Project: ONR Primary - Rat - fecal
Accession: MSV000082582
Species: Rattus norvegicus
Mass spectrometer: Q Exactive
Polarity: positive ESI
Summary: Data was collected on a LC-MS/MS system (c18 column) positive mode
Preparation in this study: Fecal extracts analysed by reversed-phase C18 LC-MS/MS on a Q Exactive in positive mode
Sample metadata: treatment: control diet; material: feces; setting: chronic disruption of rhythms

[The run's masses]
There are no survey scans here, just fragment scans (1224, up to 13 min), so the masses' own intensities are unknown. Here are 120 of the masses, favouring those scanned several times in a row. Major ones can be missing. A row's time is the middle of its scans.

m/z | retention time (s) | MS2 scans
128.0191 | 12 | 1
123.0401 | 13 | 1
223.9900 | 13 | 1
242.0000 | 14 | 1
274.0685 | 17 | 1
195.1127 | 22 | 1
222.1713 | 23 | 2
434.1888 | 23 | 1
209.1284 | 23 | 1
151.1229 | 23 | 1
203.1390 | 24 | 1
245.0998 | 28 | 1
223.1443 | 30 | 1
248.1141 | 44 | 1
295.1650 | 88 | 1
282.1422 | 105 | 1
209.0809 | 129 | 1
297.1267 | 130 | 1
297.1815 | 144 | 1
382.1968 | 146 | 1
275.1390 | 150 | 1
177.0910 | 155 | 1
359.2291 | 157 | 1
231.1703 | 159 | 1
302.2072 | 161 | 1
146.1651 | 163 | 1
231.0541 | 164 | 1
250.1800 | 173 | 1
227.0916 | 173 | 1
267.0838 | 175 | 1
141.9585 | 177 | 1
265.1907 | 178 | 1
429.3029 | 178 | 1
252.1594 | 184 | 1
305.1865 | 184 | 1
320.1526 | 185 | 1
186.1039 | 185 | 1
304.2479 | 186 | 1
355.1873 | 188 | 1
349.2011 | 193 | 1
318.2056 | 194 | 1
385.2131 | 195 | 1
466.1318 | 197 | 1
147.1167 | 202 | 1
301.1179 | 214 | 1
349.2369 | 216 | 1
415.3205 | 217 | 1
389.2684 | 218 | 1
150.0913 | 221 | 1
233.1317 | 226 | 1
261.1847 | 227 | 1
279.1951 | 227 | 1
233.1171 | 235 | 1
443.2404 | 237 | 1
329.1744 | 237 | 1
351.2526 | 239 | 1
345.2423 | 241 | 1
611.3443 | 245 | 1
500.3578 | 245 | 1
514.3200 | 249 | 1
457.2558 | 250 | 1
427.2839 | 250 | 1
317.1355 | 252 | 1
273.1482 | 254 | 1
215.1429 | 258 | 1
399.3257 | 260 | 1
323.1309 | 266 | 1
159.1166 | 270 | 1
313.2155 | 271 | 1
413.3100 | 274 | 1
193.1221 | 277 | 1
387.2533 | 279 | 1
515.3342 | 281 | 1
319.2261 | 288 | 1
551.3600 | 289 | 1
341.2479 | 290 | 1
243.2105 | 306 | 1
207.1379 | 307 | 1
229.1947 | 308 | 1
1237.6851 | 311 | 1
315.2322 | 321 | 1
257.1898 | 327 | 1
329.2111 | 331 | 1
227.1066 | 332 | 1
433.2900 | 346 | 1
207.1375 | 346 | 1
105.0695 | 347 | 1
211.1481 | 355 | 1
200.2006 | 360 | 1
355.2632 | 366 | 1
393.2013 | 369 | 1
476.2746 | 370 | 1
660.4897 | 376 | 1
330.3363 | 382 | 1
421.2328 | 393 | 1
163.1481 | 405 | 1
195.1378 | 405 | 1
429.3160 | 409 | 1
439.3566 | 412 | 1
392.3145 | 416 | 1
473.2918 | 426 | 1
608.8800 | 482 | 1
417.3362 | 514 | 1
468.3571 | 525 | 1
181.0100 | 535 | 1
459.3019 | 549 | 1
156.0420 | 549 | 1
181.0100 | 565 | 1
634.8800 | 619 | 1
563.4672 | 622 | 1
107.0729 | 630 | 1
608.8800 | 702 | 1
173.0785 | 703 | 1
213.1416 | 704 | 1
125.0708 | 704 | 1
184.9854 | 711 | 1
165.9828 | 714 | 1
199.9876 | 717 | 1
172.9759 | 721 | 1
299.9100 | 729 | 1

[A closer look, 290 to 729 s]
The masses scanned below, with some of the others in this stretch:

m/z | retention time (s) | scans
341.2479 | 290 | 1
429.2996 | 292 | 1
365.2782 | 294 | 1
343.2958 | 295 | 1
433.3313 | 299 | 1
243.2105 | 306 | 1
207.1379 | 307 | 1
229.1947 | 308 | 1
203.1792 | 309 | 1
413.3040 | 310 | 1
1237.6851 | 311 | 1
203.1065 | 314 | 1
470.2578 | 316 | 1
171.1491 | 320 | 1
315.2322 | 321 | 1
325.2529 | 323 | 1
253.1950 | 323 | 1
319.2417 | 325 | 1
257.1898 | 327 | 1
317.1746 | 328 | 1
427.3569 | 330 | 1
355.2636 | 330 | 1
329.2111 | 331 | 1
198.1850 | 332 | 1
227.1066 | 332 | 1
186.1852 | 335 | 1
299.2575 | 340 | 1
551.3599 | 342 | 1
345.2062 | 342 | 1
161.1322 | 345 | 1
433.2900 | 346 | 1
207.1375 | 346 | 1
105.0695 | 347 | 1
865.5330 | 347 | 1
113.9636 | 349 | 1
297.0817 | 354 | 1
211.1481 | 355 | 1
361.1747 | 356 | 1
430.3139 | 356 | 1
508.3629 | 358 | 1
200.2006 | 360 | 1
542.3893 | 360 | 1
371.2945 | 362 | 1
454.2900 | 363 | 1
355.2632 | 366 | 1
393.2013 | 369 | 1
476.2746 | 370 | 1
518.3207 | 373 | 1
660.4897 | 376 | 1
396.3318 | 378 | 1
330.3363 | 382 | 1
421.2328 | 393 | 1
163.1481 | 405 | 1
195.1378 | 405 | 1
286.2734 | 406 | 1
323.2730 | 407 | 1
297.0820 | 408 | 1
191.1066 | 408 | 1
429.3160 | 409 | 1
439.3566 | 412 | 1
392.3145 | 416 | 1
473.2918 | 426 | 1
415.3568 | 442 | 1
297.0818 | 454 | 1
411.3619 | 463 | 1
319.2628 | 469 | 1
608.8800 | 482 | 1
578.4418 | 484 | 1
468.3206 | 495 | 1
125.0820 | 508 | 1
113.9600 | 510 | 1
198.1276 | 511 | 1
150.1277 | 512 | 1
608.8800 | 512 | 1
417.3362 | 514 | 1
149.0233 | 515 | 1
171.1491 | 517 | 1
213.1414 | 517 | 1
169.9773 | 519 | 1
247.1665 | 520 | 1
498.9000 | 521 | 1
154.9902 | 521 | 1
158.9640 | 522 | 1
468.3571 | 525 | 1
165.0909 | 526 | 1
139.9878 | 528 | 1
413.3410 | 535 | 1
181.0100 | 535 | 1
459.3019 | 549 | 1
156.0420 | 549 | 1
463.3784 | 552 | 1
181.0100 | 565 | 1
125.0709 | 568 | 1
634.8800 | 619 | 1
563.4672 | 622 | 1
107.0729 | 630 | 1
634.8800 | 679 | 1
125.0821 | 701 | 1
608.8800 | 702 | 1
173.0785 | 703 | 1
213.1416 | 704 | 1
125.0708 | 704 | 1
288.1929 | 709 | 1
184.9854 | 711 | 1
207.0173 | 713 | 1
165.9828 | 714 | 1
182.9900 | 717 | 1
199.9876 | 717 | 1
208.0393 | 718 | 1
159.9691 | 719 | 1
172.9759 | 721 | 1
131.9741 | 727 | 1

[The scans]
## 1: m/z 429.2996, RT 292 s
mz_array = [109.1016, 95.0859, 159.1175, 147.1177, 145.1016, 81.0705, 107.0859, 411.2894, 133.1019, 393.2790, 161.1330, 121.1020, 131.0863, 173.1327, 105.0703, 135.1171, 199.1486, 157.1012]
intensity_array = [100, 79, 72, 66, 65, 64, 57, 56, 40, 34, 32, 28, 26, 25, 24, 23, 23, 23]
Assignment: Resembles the [M+H-H2O]+ spectrum of terpestacin (CC1=CCC2(C)C(=O)C(O)=C(C(C)CO)C2CC=C(C)C(O)CCC(C)=CCC1, m/z 385.2737); the precursor differs by +C2H4O. Ion formula C27H41O4+. The formula is firmer than the structure.
Assigned peaks: m/z 411.2894 C27H39O3+ (H2O lost); m/z 393.2790 C27H37O2+ (2 H2O lost); m/z 173.1327 C13H17+; m/z 161.1330 C12H17+; m/z 159.1175 C12H15+; m/z 157.1012 C12H13+; m/z 147.1177 C11H15+; m/z 145.1016 C11H13+; m/z 135.1171 C10H15+; m/z 133.1019 C10H13+; m/z 121.1020 C9H13+; m/z 109.1016 C8H13+; m/z 107.0859 C8H11+; m/z 105.0703 C8H9+; m/z 95.0859 C7H11+; m/z 81.0705 C6H9+

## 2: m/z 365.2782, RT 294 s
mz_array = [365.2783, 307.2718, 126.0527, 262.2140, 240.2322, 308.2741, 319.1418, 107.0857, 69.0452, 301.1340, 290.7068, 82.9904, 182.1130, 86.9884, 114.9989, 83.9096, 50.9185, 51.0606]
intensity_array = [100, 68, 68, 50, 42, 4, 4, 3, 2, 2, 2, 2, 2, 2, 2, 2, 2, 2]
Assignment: [M+Na]+ of C19H38N2O3: Lauramidopropyl betaine, CCCCCCCCCCCC(=O)NCCC[N+](C)(C)CC(=O)[O-], or an isomer much like it. Confidence 0.93.
Assigned peaks: m/z 365.2783 C19H38N2NaO3+ precursor; m/z 307.2718 C17H36N2NaO+ (C2H2O2 lost); m/z 262.2140 C15H29NNaO+; m/z 240.2322 C15H30NO+; m/z 126.0527 C4H9NNaO2+

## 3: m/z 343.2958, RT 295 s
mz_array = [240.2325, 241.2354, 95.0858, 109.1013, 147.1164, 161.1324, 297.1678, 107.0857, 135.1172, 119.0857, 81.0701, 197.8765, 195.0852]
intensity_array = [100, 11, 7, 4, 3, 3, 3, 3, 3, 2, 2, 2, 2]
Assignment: Comes out with scan 2, and the two masses fit one molecule, C19H38N2O3, as [M+Na]+ there and [M+H]+ here. The ion is then C19H39N2O3+.
Assigned peaks: m/z 240.2325 C15H30NO+; m/z 95.0858 C7H11+

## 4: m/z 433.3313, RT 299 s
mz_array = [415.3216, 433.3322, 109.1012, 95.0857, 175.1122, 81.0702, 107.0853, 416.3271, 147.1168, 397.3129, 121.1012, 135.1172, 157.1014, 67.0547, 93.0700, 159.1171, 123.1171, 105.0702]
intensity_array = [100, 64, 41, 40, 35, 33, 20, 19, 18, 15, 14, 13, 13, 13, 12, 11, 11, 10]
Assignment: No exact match. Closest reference: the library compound, CCOC(=O)CCC(C)C1CCC2C3CCC4CC(O)CCC4(C)C3CC(O)C12C ([M+H-H2O]+ 403.3207), shifted by +30.0106 (+CH2O). Ion formula C27H45O4+. Treat the relationship as a lead only.
Assigned peaks: m/z 433.3322 C27H45O4+ precursor; m/z 415.3216 C27H43O3+ (H2O lost); m/z 175.1122 C12H15O+; m/z 159.1171 C12H15+; m/z 157.1014 C12H13+; m/z 147.1168 C11H15+; m/z 135.1172 C10H15+; m/z 123.1171 C9H15+; m/z 121.1012 C9H13+; m/z 109.1012 C8H13+; m/z 107.0853 C8H11+; m/z 105.0702 C8H9+; m/z 95.0857 C7H11+; m/z 93.0700 C7H9+; m/z 81.0702 C6H9+; m/z 67.0547 C5H7+

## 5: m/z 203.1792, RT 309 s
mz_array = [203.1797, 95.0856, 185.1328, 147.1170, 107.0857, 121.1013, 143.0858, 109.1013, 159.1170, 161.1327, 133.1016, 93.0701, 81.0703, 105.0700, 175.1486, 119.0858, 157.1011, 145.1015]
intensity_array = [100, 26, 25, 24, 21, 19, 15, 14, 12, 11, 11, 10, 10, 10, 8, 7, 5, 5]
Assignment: The ion is C15H23+. Confidence 1.00.
Assigned peaks: m/z 203.1797 C15H23+ precursor; m/z 175.1486 C13H19+ (C2H4 lost); m/z 161.1327 C12H17+ (C3H6 lost); m/z 159.1170 C12H15+ (C3H8 lost); m/z 147.1170 C11H15+ (C4H8 lost); m/z 145.1015 C11H13+ (C4H10 lost); m/z 133.1016 C10H13+ (C5H10 lost); m/z 121.1013 C9H13+ (C6H10 lost); m/z 119.0858 C9H11+ (C6H12 lost); m/z 109.1013 C8H13+ (C7H10 lost); m/z 107.0857 C8H11+ (C7H12 lost); m/z 105.0700 C8H9+ (C7H14 lost); m/z 95.0856 C7H11+; m/z 93.0701 C7H9+; m/z 81.0703 C6H9+

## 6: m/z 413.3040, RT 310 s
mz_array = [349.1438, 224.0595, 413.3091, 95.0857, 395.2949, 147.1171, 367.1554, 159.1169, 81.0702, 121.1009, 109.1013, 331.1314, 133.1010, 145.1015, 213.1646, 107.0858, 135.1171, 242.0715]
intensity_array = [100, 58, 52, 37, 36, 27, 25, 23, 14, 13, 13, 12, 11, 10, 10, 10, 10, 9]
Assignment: Neutral losses: H2O to 395.2949. Low-mass fragments fit 159.1169 C12H15+, 147.1171 C11H15+, 145.1015 C11H13+, 135.1171 C10H15+, 133.1010 C10H13+, 121.1009 C9H13+, 109.1013 C8H13+, 107.0858 C8H11+, 95.0857 C7H11+, 81.0702 C6H9+.

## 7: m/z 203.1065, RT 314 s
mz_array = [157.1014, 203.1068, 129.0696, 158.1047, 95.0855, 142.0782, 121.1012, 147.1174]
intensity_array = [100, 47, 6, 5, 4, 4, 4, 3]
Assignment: The ion is C13H15O2+. Confidence 0.99.
Assigned peaks: m/z 203.1068 C13H15O2+ precursor; m/z 157.1014 C12H13+ (CH2O2 lost); m/z 129.0696 C10H9+ (C3H6O2 lost)

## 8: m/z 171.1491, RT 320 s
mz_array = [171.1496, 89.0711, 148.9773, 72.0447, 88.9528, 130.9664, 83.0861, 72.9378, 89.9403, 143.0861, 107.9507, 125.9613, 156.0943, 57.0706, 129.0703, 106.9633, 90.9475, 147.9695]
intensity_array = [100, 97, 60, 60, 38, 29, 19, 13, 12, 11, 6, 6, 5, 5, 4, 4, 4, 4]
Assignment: The ion is C9H19N2O+. Confidence 0.96.
Assigned peaks: m/z 171.1496 C9H19N2O+ precursor; m/z 89.0711 C3H9N2O+ (C6H10 lost); m/z 83.0861 C6H11+ (C3H8N2O lost); m/z 72.0447 C3H6NO+ (C6H13N lost); m/z 57.0706 C4H9+
Ranked candidates for C9H18N2O [M+H]+: 3-Cyclohexyl-1,1-dimethylurea, CN(C)C(=O)NC1CCCCC1 (37%); none of these (63%)

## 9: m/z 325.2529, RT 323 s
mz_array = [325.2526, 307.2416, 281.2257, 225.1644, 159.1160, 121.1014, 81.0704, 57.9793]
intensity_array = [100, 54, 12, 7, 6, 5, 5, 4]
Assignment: The ion is C23H33O+. Confidence 0.99.
Assigned peaks: m/z 325.2526 C23H33O+ precursor; m/z 307.2416 C23H31+ (H2O lost); m/z 281.2257 C21H29+ (C2H4O lost); m/z 225.1644 C17H21+; m/z 159.1160 C12H15+; m/z 121.1014 C9H13+; m/z 81.0704 C6H9+

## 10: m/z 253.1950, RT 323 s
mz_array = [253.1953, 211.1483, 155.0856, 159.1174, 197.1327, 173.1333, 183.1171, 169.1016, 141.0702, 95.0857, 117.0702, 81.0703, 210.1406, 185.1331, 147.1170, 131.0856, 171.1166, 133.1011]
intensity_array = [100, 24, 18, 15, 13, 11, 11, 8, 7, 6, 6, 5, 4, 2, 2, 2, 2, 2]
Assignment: The ion is C19H25+. Confidence 1.00.
Assigned peaks: m/z 253.1953 C19H25+ precursor; m/z 211.1483 C16H19+ (C3H6 lost); m/z 210.1406 C16H18+•; m/z 197.1327 C15H17+ (C4H8 lost); m/z 185.1331 C14H17+ (C5H8 lost); m/z 183.1171 C14H15+ (C5H10 lost); m/z 173.1333 C13H17+ (C6H8 lost); m/z 171.1166 C13H15+ (C6H10 lost); m/z 169.1016 C13H13+ (C6H12 lost); m/z 159.1174 C12H15+ (C7H10 lost); m/z 155.0856 C12H11+ (C7H14 lost); m/z 147.1170 C11H15+; m/z 141.0702 C11H9+; m/z 133.1011 C10H13+; m/z 131.0856 C10H11+; m/z 117.0702 C9H9+; m/z 95.0857 C7H11+; m/z 81.0703 C6H9+

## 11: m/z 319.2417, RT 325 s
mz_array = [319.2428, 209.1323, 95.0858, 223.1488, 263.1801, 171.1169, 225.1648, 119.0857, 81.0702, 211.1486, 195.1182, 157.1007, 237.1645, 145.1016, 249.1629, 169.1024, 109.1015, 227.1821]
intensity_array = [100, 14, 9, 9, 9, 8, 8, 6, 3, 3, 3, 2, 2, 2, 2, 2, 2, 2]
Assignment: The ion is C24H31+. Confidence 0.90.
Assigned peaks: m/z 319.2428 C24H31+ precursor; m/z 263.1801 C20H23+ (C4H8 lost); m/z 237.1645 C18H21+ (C6H10 lost); m/z 225.1648 C17H21+ (C7H10 lost); m/z 223.1488 C17H19+ (C7H12 lost); m/z 211.1486 C16H19+; m/z 209.1323 C16H17+; m/z 171.1169 C13H15+; m/z 157.1007 C12H13+; m/z 145.1016 C11H13+; m/z 119.0857 C9H11+; m/z 109.1015 C8H13+; m/z 95.0858 C7H11+; m/z 81.0702 C6H9+

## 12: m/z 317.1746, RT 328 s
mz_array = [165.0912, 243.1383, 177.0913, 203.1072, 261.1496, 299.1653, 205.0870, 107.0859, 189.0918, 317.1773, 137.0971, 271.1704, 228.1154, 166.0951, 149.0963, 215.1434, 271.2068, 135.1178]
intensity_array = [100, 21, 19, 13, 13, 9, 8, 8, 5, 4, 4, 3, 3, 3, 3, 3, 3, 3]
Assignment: The ion is C19H25O4+. Confidence 1.00.
Assigned peaks: m/z 317.1773 C19H25O4+ precursor; m/z 299.1653 C19H23O3+ (H2O lost); m/z 261.1496 C16H21O3+ (C3H4O lost); m/z 243.1383 C16H19O2+ (C3H6O2 lost); m/z 205.0870 C12H13O3+; m/z 203.1072 C13H15O2+; m/z 189.0918 C12H13O2+; m/z 177.0913 C11H13O2+; m/z 165.0912 C10H13O2+; m/z 107.0859 C8H11+
Ranked candidates for C19H24O4 [M+H]+: CC(=CC=CC1(C)CCc2c(C)c(O)c(C)c(C)c2O1)C(=O)O (in silico) (14%); none of these (86%)

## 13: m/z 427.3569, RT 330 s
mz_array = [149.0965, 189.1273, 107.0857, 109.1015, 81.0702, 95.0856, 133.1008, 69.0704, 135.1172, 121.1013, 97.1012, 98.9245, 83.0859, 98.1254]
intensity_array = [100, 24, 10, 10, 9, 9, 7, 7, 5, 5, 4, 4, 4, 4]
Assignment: The ion is C29H47O2+. Confidence 1.00.
Assigned peaks: m/z 189.1273 C13H17O+; m/z 149.0965 C10H13O+; m/z 135.1172 C10H15+; m/z 133.1008 C10H13+; m/z 121.1013 C9H13+; m/z 109.1015 C8H13+; m/z 107.0857 C8H11+; m/z 97.1012 C7H13+; m/z 95.0856 C7H11+; m/z 83.0859 C6H11+; m/z 81.0702 C6H9+; m/z 69.0704 C5H9+

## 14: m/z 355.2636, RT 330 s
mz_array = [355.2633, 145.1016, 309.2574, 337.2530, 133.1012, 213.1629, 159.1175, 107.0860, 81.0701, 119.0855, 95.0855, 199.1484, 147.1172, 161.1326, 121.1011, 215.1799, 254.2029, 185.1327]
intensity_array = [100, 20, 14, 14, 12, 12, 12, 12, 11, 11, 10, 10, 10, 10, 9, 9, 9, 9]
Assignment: The ion is C24H35O2+. Confidence 1.00. Class: Steroids and steroid derivatives.
Assigned peaks: m/z 355.2633 C24H35O2+ precursor; m/z 337.2530 C24H33O+ (H2O lost); m/z 309.2574 C23H33+ (CH2O2 lost); m/z 254.2029 C19H26+•; m/z 215.1799 C16H23+; m/z 199.1484 C15H19+; m/z 185.1327 C14H17+; m/z 161.1326 C12H17+; m/z 159.1175 C12H15+; m/z 147.1172 C11H15+; m/z 145.1016 C11H13+; m/z 133.1012 C10H13+; m/z 121.1011 C9H13+; m/z 119.0855 C9H11+; m/z 107.0860 C8H11+; m/z 95.0855 C7H11+; m/z 81.0701 C6H9+

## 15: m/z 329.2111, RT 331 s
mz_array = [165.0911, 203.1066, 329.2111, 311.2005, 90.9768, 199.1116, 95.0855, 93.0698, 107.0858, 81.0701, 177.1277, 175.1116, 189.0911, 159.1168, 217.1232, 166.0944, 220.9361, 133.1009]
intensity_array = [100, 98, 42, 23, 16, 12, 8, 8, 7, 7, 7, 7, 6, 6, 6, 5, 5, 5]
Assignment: The ion is C21H29O3+. Confidence 1.00.
Assigned peaks: m/z 329.2111 C21H29O3+ precursor; m/z 311.2005 C21H27O2+ (H2O lost); m/z 217.1232 C14H17O2+; m/z 203.1066 C13H15O2+; m/z 199.1116 C14H15O+; m/z 189.0911 C12H13O2+; m/z 177.1277 C12H17O+; m/z 175.1116 C12H15O+; m/z 165.0911 C10H13O2+; m/z 159.1168 C12H15+; m/z 133.1009 C10H13+; m/z 107.0858 C8H11+; m/z 95.0855 C7H11+; m/z 93.0698 C7H9+; m/z 81.0701 C6H9+

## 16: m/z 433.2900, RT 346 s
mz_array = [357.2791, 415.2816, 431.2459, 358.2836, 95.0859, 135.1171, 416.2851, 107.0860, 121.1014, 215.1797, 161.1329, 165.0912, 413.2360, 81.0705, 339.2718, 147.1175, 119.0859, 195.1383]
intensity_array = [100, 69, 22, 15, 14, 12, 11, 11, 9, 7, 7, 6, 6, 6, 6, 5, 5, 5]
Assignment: Low-mass fragments fit 161.1329 C12H17+, 147.1175 C11H15+, 135.1171 C10H15+, 121.1014 C9H13+, 119.0859 C9H11+, 107.0860 C8H11+, 95.0859 C7H11+, 81.0705 C6H9+.

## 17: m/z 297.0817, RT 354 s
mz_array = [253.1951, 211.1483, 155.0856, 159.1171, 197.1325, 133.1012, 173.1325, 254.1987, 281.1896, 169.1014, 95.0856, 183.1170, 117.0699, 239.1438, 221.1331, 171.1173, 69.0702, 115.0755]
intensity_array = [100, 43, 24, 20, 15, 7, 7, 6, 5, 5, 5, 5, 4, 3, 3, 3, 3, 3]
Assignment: Likely metal adduct ion. This scan alone may not settle the call. Confidence 0.71.

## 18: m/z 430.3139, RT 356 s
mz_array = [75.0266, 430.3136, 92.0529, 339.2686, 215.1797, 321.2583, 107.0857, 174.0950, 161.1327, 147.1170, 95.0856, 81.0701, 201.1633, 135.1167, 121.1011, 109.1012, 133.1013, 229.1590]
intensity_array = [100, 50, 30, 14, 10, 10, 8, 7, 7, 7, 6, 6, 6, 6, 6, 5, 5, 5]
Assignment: Best ion formula, uncertain: C27H44NOS+. Confidence 0.81.
Assigned peaks: m/z 430.3136 C27H44NOS+ precursor; m/z 339.2686 C24H35O+ (C3H9NS lost); m/z 321.2583 C24H33+; m/z 229.1590 C16H21O+; m/z 215.1797 C16H23+; m/z 201.1633 C15H21+; m/z 174.0950 C8H16NOS+; m/z 161.1327 C12H17+; m/z 147.1170 C11H15+; m/z 135.1167 C10H15+; m/z 133.1013 C10H13+; m/z 121.1011 C9H13+; m/z 109.1012 C8H13+; m/z 107.0857 C8H11+; m/z 95.0856 C7H11+; m/z 92.0529 C3H10NS+; m/z 81.0701 C6H9+; m/z 75.0266 C3H7S+

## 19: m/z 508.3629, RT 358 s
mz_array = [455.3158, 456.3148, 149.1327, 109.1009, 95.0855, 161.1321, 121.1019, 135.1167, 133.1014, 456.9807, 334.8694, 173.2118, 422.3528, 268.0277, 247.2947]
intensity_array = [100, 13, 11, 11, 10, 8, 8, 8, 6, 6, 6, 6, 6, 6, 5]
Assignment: Best ion formula, uncertain: C29H50NO6+. Confidence 0.76.
Assigned peaks: m/z 455.3158 C29H43O4+ (2 H2O + NH3 lost); m/z 161.1321 C12H17+; m/z 149.1327 C11H17+; m/z 135.1167 C10H15+; m/z 133.1014 C10H13+; m/z 121.1019 C9H13+; m/z 109.1009 C8H13+; m/z 95.0855 C7H11+

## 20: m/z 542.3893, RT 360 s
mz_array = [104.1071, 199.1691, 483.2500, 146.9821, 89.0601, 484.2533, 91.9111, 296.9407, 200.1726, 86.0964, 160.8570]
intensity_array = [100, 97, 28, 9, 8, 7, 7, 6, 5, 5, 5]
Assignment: The ion is C26H56NO10+. Confidence 0.96.
Assigned peaks: m/z 199.1691 C12H23O2+; m/z 89.0601 C4H9O2+

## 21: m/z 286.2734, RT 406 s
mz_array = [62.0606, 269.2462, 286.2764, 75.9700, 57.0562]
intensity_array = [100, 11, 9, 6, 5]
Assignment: [M+H]+ of C17H35NO2; a weak lead is Pentadecanoyl Ethanolamide, CCCCCCCCCCCCCCC(=O)NCCO or something close to it. Confidence 0.67.
Assigned peaks: m/z 286.2764 C17H36NO2+ precursor; m/z 62.0606 C2H8NO+

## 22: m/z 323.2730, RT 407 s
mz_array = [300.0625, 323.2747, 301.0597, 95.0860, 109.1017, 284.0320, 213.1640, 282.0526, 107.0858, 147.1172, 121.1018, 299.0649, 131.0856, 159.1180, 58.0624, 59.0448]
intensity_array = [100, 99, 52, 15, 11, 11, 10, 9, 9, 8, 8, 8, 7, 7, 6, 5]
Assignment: The ion is C24H35+. This scan alone may not settle the call. Much of the strong signal is not assigned to this ion.

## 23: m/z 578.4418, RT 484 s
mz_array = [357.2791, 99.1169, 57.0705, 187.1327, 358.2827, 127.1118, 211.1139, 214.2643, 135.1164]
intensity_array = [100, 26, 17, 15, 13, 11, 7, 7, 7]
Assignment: Likely formula C34H56O6 ([M+NH4]+, ion C34H60NO6+). Confidence 0.85.
Assigned peaks: m/z 357.2791 C24H37O2+; m/z 187.1327 C10H19O3+; m/z 135.1164 C10H15+; m/z 127.1118 C8H15O+; m/z 99.1169 C7H15+; m/z 57.0705 C4H9+

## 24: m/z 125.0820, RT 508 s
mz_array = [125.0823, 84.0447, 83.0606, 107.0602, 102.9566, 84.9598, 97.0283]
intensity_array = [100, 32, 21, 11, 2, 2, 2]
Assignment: Best ion formula, uncertain: C5H9N4+. This scan alone may not settle the call.

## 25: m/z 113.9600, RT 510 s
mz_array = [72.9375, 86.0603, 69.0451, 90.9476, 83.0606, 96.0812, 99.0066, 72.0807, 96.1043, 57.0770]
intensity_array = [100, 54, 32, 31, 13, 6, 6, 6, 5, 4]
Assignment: Likely inorganic or metal-containing ion. This scan alone may not settle the call. Confidence 0.78.

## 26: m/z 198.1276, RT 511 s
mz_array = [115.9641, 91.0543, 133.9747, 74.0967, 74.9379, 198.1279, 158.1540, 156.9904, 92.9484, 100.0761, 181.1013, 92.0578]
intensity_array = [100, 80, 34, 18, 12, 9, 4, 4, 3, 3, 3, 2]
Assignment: The ion is C14H16N+. Much of the strong signal is not assigned to this ion.

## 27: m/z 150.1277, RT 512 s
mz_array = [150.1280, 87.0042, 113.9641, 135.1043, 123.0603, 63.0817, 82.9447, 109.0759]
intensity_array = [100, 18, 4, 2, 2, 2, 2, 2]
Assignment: Best ion formula, uncertain: C10H16N+.

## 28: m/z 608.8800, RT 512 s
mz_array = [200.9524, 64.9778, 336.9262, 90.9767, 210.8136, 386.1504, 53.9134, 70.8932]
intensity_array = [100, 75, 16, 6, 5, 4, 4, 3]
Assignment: Likely inorganic or metal-containing ion. Confidence 0.80.

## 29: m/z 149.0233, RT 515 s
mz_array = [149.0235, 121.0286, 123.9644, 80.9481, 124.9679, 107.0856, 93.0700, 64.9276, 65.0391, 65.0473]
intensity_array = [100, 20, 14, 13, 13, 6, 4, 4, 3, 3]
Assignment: The ion is C8H5O3+.

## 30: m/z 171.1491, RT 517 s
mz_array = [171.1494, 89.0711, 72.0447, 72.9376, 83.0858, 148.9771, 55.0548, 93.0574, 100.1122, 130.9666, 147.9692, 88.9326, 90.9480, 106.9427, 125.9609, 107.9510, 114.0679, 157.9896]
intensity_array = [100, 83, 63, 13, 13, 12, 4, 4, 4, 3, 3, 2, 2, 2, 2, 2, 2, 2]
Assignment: Tentatively 3-Cyclohexyl-1,1-dimethylurea, CN(C)C(=O)NC1CCCCC1 (C9H18N2O, [M+H]+). Confidence 0.58.
Assigned peaks: m/z 171.1494 C9H19N2O+ precursor; m/z 100.1122 C6H14N+ (C3H5NO lost); m/z 89.0711 C3H9N2O+ (C6H10 lost); m/z 83.0858 C6H11+ (C3H8N2O lost); m/z 72.0447 C3H6NO+ (C6H13N lost); m/z 55.0548 C4H7+
Ranked candidates for C9H18N2O [M+H]+: 3-Cyclohexyl-1,1-dimethylurea, CN(C)C(=O)NC1CCCCC1 (58%); none of these (42%)

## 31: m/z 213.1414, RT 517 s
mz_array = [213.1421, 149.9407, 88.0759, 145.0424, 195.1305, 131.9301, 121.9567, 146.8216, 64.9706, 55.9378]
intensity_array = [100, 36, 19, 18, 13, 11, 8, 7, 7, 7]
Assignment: Likely inorganic or metal-containing ion. This scan alone may not settle the call. Confidence 0.78.

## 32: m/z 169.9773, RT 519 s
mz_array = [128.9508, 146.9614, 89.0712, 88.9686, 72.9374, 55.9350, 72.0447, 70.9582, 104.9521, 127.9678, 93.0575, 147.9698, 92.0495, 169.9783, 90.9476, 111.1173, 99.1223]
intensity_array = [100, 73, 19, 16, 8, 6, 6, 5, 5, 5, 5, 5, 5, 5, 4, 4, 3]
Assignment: Likely inorganic or metal-containing ion. Confidence 0.80.

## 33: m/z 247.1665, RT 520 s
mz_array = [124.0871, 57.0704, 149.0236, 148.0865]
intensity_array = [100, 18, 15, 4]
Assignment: The ion is C12H19N6+. This scan alone may not settle the call. Confidence 0.95.
Assigned peaks: m/z 124.0871 C6H10N3+; m/z 57.0704 C4H9+

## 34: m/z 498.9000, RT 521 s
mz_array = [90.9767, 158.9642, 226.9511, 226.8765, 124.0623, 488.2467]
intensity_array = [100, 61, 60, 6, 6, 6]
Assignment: Likely salt cluster ion. Confidence 0.96.

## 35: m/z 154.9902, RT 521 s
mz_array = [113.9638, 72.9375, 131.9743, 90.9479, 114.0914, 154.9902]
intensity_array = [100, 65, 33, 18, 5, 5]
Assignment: Likely inorganic or metal-containing ion. Confidence 0.80.

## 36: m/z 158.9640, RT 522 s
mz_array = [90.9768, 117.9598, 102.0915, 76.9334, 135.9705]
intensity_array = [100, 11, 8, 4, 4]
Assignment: Likely salt cluster ion. Confidence 0.80.

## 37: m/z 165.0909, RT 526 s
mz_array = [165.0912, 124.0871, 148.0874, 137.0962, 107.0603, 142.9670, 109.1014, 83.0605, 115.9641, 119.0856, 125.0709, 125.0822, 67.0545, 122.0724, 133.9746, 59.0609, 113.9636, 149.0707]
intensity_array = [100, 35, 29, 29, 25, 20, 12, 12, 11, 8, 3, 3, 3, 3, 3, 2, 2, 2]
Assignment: The ion is C10H13O2+.

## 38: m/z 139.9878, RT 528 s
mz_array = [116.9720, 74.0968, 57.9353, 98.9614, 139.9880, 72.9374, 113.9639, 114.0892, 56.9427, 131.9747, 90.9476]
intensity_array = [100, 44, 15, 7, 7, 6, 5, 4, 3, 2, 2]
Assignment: Likely inorganic or metal-containing ion. Confidence 0.80.

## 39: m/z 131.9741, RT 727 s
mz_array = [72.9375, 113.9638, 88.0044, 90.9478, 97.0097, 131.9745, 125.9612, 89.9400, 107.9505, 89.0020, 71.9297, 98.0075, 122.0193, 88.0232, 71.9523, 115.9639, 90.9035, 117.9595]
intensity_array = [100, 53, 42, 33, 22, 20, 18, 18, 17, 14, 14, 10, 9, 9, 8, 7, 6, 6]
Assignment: Reads as iron adduct ion (FeC2H6NO2+). Confidence 0.97.

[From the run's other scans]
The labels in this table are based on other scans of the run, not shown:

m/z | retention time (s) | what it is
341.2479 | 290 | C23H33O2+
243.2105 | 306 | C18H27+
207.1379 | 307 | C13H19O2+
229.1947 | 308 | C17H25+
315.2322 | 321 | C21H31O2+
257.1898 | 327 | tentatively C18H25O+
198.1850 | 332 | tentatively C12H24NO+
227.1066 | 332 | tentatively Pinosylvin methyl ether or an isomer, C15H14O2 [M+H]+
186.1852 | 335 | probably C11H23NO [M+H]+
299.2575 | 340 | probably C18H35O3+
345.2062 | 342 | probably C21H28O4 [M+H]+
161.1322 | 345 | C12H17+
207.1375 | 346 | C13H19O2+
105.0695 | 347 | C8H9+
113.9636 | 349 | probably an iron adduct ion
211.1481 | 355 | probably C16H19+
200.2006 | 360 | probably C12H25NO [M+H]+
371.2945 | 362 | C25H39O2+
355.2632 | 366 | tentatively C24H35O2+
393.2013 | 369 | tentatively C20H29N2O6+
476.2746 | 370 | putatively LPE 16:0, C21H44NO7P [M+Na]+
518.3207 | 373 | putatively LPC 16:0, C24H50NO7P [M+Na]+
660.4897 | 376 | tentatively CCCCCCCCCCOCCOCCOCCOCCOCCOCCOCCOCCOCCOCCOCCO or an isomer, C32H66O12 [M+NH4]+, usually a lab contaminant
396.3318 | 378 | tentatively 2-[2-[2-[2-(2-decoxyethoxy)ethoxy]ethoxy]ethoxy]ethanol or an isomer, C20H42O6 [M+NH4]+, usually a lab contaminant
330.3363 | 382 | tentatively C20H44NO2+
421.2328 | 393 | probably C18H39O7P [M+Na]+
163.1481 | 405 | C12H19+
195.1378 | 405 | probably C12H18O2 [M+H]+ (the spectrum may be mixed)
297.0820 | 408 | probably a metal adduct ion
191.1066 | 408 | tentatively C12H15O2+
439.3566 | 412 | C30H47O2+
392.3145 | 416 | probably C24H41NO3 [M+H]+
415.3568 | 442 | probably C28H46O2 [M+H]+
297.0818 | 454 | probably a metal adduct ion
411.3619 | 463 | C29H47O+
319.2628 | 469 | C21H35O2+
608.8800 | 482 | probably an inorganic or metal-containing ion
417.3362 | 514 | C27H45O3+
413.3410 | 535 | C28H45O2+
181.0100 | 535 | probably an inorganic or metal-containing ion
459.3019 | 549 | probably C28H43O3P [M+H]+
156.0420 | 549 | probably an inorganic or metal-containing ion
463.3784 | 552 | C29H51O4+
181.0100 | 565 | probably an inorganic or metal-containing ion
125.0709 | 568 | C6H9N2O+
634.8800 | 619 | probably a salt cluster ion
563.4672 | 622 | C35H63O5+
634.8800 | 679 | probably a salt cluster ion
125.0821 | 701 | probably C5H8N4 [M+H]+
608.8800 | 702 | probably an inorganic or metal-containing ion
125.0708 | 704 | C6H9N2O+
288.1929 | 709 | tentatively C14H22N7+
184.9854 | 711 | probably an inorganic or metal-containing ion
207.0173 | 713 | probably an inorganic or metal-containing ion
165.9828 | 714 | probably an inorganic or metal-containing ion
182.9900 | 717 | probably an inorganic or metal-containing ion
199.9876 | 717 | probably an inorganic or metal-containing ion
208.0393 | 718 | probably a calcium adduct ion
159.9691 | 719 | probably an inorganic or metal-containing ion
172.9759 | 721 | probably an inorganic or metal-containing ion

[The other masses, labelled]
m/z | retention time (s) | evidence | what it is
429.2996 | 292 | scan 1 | C27H41O4+
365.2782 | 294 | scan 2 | Lauramidopropyl betaine or an isomer, C19H38N2O3 [M+Na]+, usually a lab contaminant
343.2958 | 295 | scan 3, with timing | probably [M+H]+ of the molecule that gives 365.2782 (Lauramidopropyl betaine or an isomer), usually a lab contaminant
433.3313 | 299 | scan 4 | C27H45O4+
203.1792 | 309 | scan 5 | C15H23+
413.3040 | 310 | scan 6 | no label
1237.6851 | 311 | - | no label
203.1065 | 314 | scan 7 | C13H15O2+
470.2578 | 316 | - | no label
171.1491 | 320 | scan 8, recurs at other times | C9H19N2O+ (perhaps background, or a peak's tail)
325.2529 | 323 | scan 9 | C23H33O+
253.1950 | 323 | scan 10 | C19H25+
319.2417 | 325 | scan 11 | C24H31+
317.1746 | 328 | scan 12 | C19H25O4+
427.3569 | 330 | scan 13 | C29H47O2+
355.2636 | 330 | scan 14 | C24H35O2+
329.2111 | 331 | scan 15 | C21H29O3+
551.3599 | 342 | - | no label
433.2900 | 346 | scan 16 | no label
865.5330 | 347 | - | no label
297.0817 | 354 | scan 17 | probably a metal adduct ion
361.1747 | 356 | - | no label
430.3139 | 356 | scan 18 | tentatively C27H44NOS+
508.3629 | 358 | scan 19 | tentatively C29H50NO6+
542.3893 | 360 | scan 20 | C26H56NO10+
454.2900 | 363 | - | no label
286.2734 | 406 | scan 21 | tentatively Pentadecanoyl Ethanolamide or an isomer, C17H35NO2 [M+H]+
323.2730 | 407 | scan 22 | probably C24H35+ (the spectrum may be mixed)
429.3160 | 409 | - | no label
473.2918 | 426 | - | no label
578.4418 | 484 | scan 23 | probably C34H56O6 [M+NH4]+
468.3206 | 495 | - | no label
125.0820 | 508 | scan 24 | tentatively C5H9N4+
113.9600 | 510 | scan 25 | probably an inorganic or metal-containing ion
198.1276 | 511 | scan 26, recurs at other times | probably C14H16N+ (the spectrum may be mixed) (perhaps background, or a peak's tail)
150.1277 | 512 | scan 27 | tentatively C10H16N+
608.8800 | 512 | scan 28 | probably an inorganic or metal-containing ion
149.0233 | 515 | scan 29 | probably C8H5O3+
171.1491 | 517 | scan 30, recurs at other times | tentatively 3-Cyclohexyl-1,1-dimethylurea, C9H18N2O [M+H]+ (perhaps background, or a peak's tail)
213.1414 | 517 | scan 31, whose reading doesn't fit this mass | no label
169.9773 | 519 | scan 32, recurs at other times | probably an inorganic or metal-containing ion (perhaps background, or a peak's tail)
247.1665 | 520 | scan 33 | probably C12H19N6+
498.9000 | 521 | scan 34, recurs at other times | probably a salt cluster ion (perhaps background, or a peak's tail)
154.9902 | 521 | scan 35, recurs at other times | probably an inorganic or metal-containing ion (perhaps background, or a peak's tail)
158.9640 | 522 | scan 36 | probably a salt cluster ion
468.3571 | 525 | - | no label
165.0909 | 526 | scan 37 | probably C10H13O2+
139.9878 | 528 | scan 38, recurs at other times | probably an inorganic or metal-containing ion (perhaps background, or a peak's tail)
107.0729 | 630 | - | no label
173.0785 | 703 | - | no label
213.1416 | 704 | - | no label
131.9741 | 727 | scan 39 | probably an iron adduct ion

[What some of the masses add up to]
- At 294 s, 2 masses probably come from one molecule, Lauramidopropyl betaine or an isomer (C19H38N2O3), usually a lab contaminant: 365.2782 [M+Na]+ and 343.2958 [M+H]+.